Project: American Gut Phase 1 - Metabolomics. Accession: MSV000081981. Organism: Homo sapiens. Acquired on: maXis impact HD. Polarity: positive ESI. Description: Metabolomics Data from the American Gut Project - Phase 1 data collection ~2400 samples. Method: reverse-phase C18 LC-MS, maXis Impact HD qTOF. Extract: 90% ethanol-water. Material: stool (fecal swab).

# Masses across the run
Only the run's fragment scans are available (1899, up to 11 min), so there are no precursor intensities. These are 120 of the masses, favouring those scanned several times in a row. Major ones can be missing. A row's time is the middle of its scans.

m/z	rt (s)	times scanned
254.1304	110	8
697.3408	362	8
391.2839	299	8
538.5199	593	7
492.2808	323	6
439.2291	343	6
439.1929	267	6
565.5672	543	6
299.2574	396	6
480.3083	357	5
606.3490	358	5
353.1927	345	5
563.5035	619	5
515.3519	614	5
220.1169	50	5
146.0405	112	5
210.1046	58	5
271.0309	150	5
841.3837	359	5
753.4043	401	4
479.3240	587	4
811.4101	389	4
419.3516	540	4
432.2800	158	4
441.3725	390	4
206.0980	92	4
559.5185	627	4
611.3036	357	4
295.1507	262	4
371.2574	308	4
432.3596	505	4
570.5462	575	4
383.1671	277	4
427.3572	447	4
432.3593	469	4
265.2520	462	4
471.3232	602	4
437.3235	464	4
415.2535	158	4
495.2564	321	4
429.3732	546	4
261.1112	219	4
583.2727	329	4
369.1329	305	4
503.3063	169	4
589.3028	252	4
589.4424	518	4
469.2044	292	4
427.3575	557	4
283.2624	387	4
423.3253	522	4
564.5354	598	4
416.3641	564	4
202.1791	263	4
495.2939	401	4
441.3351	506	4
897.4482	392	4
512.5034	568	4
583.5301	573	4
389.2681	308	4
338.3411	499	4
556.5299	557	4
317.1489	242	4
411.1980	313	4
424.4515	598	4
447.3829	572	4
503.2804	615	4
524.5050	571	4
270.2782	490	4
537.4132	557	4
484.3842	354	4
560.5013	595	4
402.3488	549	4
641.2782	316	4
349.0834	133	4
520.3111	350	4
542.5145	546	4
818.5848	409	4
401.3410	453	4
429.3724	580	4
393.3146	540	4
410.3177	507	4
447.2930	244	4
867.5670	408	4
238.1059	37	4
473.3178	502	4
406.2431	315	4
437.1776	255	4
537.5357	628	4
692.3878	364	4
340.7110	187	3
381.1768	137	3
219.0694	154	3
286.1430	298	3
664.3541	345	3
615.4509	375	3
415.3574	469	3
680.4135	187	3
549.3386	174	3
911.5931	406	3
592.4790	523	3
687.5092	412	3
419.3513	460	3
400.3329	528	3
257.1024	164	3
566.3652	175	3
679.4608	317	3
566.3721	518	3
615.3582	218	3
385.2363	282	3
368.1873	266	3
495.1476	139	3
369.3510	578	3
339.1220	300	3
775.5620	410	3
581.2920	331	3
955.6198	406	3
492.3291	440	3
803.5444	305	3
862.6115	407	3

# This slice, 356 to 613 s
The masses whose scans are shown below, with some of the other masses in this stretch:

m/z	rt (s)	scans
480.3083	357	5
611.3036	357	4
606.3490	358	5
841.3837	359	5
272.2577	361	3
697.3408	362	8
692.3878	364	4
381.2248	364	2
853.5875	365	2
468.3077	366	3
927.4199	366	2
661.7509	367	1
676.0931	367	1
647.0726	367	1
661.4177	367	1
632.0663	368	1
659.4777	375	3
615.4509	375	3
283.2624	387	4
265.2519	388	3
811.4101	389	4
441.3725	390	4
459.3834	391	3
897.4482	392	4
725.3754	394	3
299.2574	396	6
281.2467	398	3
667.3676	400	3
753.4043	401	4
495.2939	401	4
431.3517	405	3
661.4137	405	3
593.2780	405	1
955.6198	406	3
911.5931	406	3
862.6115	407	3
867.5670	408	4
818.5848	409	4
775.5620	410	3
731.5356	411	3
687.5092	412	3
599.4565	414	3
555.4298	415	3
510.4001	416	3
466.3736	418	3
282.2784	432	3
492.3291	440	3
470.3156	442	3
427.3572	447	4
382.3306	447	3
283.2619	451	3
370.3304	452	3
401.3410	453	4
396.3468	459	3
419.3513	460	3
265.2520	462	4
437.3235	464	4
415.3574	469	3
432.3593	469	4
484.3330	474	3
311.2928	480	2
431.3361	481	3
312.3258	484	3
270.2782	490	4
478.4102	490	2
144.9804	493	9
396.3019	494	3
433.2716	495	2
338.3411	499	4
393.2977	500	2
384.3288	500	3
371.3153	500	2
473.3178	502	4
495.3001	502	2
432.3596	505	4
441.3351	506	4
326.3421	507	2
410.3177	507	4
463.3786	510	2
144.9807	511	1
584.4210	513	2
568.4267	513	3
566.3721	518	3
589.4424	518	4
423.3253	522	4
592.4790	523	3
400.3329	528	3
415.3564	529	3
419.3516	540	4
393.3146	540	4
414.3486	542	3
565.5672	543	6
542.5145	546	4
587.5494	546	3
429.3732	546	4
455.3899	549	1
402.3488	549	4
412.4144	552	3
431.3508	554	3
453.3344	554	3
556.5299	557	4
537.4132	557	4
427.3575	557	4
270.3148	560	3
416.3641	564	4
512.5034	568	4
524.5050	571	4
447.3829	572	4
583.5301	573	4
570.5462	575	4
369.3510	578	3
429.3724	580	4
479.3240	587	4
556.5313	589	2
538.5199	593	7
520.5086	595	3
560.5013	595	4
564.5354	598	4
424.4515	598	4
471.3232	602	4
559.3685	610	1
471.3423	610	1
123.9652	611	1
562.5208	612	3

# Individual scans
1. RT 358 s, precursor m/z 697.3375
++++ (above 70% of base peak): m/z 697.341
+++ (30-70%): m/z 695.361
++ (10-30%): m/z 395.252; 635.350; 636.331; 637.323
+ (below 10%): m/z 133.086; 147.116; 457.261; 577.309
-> Ion formula probably C33H54NaO14+. This scan alone may not settle the call.

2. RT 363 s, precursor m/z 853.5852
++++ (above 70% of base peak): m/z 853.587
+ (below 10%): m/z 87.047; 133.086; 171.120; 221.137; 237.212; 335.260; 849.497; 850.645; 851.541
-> Ion formula probably C42H86NaO15+. This ion alone may not settle the call.

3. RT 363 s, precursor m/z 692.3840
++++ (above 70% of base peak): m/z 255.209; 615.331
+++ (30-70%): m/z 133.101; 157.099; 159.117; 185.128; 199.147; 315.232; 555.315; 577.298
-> Ion formula probably C33H58NO14+. This scan alone may not settle the call.

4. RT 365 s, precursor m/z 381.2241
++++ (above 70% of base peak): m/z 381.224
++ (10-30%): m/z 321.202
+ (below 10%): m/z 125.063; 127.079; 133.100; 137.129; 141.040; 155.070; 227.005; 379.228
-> Ion formula probably C19H34NaO6+. This scan alone may not settle the call.

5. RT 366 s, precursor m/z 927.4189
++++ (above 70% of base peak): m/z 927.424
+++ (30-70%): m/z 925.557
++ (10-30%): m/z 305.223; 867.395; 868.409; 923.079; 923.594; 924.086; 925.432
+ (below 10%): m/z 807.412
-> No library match. Formula: undetermined. Neutral losses: C2H4O2 to 867.395.

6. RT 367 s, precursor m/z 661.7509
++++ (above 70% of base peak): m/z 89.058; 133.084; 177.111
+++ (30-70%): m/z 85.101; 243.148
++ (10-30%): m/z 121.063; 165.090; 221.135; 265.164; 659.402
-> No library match. Formula: undetermined. By mass alone: 89.058 C4H9O2+, 85.101 C6H13+. Often a marker: 89.058 (polyethylene glycol unit); isomers are possible.

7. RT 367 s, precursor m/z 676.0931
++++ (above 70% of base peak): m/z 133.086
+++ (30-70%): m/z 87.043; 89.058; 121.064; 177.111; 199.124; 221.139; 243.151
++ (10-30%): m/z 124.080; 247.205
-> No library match. Formula: undetermined. By mass alone: 89.058 C4H9O2+, 87.043 C4H7O2+. Often a marker: 89.058 (polyethylene glycol unit); isomers are possible.

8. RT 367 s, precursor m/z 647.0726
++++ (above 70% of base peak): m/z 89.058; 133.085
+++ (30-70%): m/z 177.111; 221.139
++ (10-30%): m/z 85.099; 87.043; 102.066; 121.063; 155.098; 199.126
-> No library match. Formula: undetermined. By mass alone: 89.058 C4H9O2+, 87.043 C4H7O2+, 85.099 C6H13+. Often a marker: 89.058 (polyethylene glycol unit); isomers are possible.

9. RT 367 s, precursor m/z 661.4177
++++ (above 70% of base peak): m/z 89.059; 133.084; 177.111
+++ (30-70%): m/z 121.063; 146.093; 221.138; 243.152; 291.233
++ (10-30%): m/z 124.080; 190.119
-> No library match. Formula: undetermined. By mass alone: 89.059 C4H9O2+. Often a marker: 89.059 (polyethylene glycol unit); isomers are possible.

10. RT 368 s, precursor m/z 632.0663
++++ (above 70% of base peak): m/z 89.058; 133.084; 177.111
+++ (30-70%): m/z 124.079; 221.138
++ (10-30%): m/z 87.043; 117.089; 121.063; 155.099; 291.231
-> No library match. Formula: undetermined. By mass alone: 89.058 C4H9O2+, 87.043 C4H7O2+. Often a marker: 89.058 (polyethylene glycol unit); isomers are possible.

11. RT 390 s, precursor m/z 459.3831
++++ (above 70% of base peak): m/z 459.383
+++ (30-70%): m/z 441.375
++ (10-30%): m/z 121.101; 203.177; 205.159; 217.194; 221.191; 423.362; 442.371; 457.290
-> Ion formula C30H51O3+; adduct and structure open.

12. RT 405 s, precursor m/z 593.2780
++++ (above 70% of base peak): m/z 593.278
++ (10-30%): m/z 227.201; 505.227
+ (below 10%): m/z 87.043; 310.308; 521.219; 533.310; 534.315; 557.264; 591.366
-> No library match. Formula: undetermined. By mass alone: 87.043 C4H7O2+.

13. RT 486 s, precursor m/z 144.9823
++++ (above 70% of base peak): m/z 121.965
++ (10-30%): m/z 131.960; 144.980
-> Ion formula probably C5H2N2NaS+. This scan alone may not settle the call. Much of the strong signal is not assigned to this ion.

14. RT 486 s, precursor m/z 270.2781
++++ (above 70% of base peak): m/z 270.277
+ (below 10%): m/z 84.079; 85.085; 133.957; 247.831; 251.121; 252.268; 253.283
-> Ion formula probably C17H36NO+.

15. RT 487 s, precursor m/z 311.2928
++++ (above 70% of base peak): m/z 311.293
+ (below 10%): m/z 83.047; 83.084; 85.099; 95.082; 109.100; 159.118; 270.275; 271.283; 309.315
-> Ion formula probably C20H39O2+.

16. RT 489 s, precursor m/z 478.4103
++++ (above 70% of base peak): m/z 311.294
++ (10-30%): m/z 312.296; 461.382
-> Ion formula C26H56NO6+; adduct and structure open. Much of the strong signal is not assigned to this ion.

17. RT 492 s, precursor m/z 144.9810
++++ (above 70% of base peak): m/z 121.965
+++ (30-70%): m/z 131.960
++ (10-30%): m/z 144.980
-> Likely inorganic or metal-containing ion.

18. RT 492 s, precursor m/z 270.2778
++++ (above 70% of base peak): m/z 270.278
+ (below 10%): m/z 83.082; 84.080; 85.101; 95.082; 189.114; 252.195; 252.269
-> Ion formula probably C17H36NO+.

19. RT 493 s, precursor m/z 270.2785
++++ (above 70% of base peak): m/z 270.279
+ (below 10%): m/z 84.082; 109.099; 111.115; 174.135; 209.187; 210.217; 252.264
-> Ion C17H36NO+, likely [M+H]+ of C17H35NO; structure open.

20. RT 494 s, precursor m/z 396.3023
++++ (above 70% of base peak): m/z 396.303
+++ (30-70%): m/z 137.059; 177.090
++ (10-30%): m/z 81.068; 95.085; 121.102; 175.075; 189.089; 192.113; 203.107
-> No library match. Formula: undetermined. By mass alone: 95.085 C7H11+.

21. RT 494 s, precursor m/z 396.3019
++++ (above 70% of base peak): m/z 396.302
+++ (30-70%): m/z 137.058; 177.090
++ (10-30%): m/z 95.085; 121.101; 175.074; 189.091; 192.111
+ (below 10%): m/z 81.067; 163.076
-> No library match. Formula: undetermined. By mass alone: 121.101 C9H13+, 95.085 C7H11+.

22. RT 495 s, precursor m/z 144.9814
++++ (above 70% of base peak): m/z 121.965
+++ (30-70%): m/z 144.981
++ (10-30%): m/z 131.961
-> Likely inorganic or metal-containing ion.

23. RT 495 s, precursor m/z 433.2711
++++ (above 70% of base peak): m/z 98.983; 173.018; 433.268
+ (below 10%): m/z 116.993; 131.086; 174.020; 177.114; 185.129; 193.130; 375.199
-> Ion formula probably C22H42O6P+. This scan alone may not settle the call.

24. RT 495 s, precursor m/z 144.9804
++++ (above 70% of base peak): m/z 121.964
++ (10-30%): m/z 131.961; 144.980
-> Likely inorganic or metal-containing ion.

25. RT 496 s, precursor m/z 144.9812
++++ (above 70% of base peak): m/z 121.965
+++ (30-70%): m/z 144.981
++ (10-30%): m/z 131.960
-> Likely inorganic or metal-containing ion.

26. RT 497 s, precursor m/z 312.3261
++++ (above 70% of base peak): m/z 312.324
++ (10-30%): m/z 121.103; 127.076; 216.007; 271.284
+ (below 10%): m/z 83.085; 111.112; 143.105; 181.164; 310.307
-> Ion formula probably C20H42NO+. This scan alone may not settle the call.

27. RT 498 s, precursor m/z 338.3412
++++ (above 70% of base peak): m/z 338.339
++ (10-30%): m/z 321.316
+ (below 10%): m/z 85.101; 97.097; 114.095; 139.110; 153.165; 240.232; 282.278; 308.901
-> Ion formula probably C22H44NO+.

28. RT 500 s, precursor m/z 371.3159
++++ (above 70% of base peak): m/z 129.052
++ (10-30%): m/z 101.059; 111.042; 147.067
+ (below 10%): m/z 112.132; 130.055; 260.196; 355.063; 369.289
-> Ion formula C22H43O4+; adduct and structure open. This scan alone may not settle the call. Much of the strong signal is not assigned to this ion.

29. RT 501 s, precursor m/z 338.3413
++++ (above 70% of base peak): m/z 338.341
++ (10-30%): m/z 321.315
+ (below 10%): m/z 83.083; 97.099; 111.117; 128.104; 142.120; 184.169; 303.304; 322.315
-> Tentatively the lipid FA 22:1 amide (C22H43NO, [M+H]+).

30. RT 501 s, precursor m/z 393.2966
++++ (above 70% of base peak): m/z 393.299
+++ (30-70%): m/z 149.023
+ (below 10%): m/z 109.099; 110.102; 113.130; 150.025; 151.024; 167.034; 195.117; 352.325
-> Ion formula probably C24H41O4+. This scan alone may not settle the call.
Possible structures for C24H40O4 [M+H]+ (probability):
23% Muqubilin, CC(=CCCC1(C)CCC(C(C)C(=O)O)OO1)CCC1=C(C)CCCC1(C)C
10% C=C1CCCC2C1(C)CCC(C)C2(C)CCC1(C)CCC(C(C)C(=O)O)OO1
3% diacarperoxide D, CC1=C(CCC2(C)CCC(C(C)C(=O)O)OO2)C2(C)CCCC(C)(C)C2CC1
64% none of these

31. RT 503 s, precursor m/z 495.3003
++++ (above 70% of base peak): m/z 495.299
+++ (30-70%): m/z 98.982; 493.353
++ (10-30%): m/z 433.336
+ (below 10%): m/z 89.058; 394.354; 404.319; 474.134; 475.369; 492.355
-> Ion formula C29H45NaO3P+; adduct and structure open. This ion alone may not settle the call.

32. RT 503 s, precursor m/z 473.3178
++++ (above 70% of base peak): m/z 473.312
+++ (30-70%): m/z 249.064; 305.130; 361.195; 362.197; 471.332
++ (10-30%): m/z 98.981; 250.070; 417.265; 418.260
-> Ion formula C29H46O3P+; adduct and structure open. This scan alone may not settle the call.

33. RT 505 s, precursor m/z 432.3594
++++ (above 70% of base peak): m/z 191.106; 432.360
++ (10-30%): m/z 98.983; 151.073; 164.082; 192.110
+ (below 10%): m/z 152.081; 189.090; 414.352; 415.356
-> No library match. Formula candidates: C26H46N3O2+ 0.17.

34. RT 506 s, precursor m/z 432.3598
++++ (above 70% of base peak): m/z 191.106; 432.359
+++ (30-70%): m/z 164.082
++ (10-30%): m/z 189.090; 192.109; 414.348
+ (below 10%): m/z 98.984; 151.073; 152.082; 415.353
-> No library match. Formula candidates: C26H46N3O2+ 0.39. Neutral losses: H2O to 414.348.

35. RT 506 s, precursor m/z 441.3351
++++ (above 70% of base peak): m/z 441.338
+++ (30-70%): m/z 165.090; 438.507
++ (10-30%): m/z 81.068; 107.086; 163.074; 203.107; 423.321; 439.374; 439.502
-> Ion formula C29H45O3+; adduct and structure open.

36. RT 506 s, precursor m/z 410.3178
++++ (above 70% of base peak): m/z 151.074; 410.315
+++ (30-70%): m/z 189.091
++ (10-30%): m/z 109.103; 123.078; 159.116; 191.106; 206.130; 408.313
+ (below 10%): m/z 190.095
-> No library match. Formula: undetermined. By mass alone: 159.116 C12H15+.

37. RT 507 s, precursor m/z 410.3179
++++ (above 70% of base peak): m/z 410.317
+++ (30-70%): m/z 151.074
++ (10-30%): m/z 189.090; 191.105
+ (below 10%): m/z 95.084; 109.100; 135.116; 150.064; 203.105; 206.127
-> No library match. Formula: undetermined. By mass alone: 135.116 C10H15+, 109.100 C8H13+.

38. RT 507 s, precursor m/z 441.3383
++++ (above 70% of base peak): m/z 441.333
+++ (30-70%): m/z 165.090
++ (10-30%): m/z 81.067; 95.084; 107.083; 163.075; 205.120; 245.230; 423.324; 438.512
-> Ion formula probably C29H45O3+.

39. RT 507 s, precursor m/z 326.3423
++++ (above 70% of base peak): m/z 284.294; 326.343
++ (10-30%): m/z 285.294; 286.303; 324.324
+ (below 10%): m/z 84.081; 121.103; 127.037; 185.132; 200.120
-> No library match. Formula candidates: C21H44NO+ 0.29. Neutral losses: C3H6 to 284.294. By mass alone: 84.081 C5H10N+.

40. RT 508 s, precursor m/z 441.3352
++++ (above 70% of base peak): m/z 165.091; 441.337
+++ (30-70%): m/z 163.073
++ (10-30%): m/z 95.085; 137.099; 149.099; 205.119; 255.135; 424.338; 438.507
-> Ion formula C29H45O3+; adduct and structure open. Likely class: Prenol lipids.
Possible structures for C29H44O3 [M+H]+ (probability):
47% Vatiquinone, CC(C)=CCCC(C)=CCCC(C)=CCCC(C)(O)CCC1=C(C)C(=O)C(C)=C(C)C1=O
7% 13'-hydroxy-alpha-tocotrienol, CC(=CCCC(C)=CCCC(C)=CCCC1(C)CCc2c(C)c(O)c(C)c(C)c2O1)CO
6% CC(C)=CCCC(C)=CCCC(C)=CCCC1(C)CCc2c(C)c(OO)c(C)c(C)c2O1
5% CCC(C)=CCCC(C)=CCCC(C)=CCC(C)(O)CCC1=C(C)C(=O)C(C)=C(C)C1=O
35% none of these

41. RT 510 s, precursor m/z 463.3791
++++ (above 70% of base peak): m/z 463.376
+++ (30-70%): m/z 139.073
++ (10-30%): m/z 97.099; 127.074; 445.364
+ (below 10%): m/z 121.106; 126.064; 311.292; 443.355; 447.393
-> Ion formula C29H51O4+; adduct and structure open. This scan alone may not settle the call.

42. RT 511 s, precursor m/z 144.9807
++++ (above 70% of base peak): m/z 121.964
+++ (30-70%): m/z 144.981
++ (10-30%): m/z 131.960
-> Likely inorganic or metal-containing ion.

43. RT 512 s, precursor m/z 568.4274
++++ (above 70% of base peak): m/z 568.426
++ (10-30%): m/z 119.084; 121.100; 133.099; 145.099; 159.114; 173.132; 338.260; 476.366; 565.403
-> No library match. Formula: undetermined. By mass alone: 173.132 C13H17+.

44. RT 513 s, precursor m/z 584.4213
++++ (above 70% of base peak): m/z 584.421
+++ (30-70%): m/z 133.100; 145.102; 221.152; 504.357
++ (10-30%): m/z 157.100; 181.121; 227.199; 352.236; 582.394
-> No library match. Formula: undetermined. By mass alone: 133.100 C10H13+.

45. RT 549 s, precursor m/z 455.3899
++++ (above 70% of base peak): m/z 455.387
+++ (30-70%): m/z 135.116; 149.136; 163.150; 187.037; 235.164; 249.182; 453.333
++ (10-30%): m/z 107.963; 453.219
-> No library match. Formula: undetermined. By mass alone: 135.116 C10H15+.

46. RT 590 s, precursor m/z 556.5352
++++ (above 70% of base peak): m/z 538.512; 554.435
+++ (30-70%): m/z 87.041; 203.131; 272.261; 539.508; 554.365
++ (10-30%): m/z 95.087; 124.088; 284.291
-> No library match. Formula: undetermined. Neutral losses: NH3 to 539.508.

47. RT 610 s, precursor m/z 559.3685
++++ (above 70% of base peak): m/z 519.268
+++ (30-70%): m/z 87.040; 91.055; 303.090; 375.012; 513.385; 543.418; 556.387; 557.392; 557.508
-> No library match. Formula: undetermined. By mass alone: 91.055 C7H7+. Often a marker: 91.055 (benzyl or tropylium); isomers are possible.

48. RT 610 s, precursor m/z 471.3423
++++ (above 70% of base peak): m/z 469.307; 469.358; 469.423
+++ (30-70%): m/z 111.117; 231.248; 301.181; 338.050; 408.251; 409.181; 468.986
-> Ion formula probably C30H47O4+. This scan alone may not settle the call.

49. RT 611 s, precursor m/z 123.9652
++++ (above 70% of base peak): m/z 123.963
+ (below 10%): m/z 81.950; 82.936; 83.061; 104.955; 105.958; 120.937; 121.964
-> Likely inorganic or metal-containing ion.

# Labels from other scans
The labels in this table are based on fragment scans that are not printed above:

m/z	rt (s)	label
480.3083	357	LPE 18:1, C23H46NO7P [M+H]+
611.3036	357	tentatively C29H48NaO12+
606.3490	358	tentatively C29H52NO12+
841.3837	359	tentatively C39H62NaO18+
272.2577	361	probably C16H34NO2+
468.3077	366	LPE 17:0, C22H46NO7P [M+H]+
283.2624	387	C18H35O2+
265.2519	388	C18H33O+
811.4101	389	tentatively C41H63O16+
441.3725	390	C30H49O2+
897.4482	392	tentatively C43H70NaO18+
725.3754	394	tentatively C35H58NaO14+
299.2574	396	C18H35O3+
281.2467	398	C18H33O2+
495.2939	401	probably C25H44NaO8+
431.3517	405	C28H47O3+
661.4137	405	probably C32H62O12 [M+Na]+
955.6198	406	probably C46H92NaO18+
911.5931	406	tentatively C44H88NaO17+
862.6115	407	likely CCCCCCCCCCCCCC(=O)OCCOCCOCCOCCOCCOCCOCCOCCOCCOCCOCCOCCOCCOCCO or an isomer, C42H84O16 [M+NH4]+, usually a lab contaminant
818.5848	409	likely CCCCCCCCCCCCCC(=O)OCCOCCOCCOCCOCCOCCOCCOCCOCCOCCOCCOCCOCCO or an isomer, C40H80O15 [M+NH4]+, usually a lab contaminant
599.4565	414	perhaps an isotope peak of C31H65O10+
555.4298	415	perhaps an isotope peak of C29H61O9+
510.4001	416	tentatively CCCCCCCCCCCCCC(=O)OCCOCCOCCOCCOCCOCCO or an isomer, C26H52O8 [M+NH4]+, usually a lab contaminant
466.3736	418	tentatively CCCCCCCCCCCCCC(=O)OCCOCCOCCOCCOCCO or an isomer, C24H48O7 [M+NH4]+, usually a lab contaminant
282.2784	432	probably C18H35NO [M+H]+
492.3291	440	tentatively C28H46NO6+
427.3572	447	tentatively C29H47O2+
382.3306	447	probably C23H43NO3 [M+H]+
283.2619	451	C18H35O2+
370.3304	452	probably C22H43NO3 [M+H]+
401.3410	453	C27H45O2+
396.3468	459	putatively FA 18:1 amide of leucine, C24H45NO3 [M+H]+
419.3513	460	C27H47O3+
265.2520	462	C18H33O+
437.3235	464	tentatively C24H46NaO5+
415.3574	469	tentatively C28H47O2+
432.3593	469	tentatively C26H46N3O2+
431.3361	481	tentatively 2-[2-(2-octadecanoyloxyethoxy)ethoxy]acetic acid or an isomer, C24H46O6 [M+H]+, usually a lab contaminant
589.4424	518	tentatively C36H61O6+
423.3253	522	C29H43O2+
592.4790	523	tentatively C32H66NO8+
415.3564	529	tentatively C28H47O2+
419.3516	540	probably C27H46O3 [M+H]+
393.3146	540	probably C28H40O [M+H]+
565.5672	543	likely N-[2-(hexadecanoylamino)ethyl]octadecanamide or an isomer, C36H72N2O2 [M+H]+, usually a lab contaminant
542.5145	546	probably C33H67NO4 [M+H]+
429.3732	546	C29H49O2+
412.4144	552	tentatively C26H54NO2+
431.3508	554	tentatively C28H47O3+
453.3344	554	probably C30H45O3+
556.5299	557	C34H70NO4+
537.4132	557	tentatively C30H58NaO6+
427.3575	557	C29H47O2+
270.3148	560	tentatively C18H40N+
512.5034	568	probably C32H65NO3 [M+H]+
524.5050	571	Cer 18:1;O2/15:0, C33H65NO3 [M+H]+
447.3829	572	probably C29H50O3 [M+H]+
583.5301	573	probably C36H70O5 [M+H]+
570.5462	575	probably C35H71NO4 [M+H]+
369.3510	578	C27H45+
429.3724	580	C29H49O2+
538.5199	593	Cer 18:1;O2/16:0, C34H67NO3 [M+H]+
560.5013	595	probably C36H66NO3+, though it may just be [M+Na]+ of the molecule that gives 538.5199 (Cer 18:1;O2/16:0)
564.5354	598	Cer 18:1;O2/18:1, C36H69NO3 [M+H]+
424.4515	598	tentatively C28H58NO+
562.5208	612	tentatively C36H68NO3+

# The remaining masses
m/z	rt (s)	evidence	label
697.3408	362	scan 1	tentatively C33H54NaO14+
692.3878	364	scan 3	tentatively C33H58NO14+
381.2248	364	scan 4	tentatively C19H34NaO6+
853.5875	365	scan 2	tentatively C42H86NaO15+
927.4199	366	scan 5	unknown
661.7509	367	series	likely a PEG-type polymer or detergent, in a series with steps of C2H4O
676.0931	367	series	likely a PEG-type polymer or detergent, in a series with steps of C2H4O
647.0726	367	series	likely a PEG-type polymer or detergent, in a series with steps of C2H4O
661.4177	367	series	likely a PEG-type polymer or detergent, in a series with steps of C2H4O
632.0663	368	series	likely a PEG-type polymer or detergent, in a series with steps of C2H4O
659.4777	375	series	likely a PEG-type polymer or detergent, in a series with steps of C2H4O
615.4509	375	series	likely a PEG-type polymer or detergent, in a series with steps of C2H4O
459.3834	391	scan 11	probably C30H51O3+
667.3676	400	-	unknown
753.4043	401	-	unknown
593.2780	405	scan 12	unknown
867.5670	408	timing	probably [M+Na]+ of the molecule that gives 862.6115 (C42H84O16), usually a lab contaminant
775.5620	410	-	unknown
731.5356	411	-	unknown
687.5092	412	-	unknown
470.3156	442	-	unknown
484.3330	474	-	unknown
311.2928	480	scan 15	tentatively C20H39O2+
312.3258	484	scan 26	tentatively C20H42NO+
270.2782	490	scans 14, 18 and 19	probably C17H35NO [M+H]+
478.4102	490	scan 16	probably C26H56NO6+ (the spectrum may be mixed)
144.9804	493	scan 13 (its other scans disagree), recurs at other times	tentatively C5H2N2NaS+ (the spectrum may be mixed) (perhaps background, or a peak's tail)
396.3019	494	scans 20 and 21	unknown
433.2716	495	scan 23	tentatively C22H42O6P+
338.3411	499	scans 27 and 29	tentatively FA 22:1 amide, C22H43NO [M+H]+, usually a lab contaminant
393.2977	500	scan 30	tentatively C24H41O4+
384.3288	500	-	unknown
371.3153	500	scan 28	probably C22H43O4+ (the spectrum may be mixed)
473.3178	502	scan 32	probably C29H46O3P+
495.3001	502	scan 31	probably C29H45NaO3P+
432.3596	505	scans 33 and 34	unknown
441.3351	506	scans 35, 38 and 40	probably C29H45O3+
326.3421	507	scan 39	unknown
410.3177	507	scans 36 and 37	unknown
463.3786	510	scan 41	probably C29H51O4+
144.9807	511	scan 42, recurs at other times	probably an inorganic or metal-containing ion (perhaps background, or a peak's tail)
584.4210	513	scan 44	unknown
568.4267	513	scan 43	unknown
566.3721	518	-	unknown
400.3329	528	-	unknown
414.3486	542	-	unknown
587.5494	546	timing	probably [M+Na]+ of the molecule that gives 565.5672 (likely N-[2-(hexadecanoylamino)ethyl]octadecanamide or an isomer), usually a lab contaminant
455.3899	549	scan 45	unknown
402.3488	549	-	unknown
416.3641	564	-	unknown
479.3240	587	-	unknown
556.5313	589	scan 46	unknown
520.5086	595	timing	probably [M+H-H2O]+ of the molecule that gives 538.5199 (Cer 18:1;O2/16:0)
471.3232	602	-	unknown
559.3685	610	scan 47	unknown
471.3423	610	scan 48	tentatively C30H47O4+
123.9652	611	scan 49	probably an inorganic or metal-containing ion

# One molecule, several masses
- At 407 s, 2 masses probably come from one molecule, likely CCCCCCCCCCCCCC(=O)OCCOCCOCCOCCOCCOCCOCCOCCOCCOCCOCCOCCOCCOCCO or an isomer (C42H84O16), usually a lab contaminant: 862.6115 [M+NH4]+ and 867.5670 [M+Na]+.
- At 543 s, 2 masses probably come from one molecule, likely N-[2-(hexadecanoylamino)ethyl]octadecanamide or an isomer (C36H72N2O2), usually a lab contaminant: 565.5672 [M+H]+ and 587.5494 [M+Na]+.
- At 593 s, 2 masses probably come from one molecule, Cer 18:1;O2/16:0 (C34H67NO3): 538.5199 [M+H]+ and 520.5086 [M+H-H2O]+.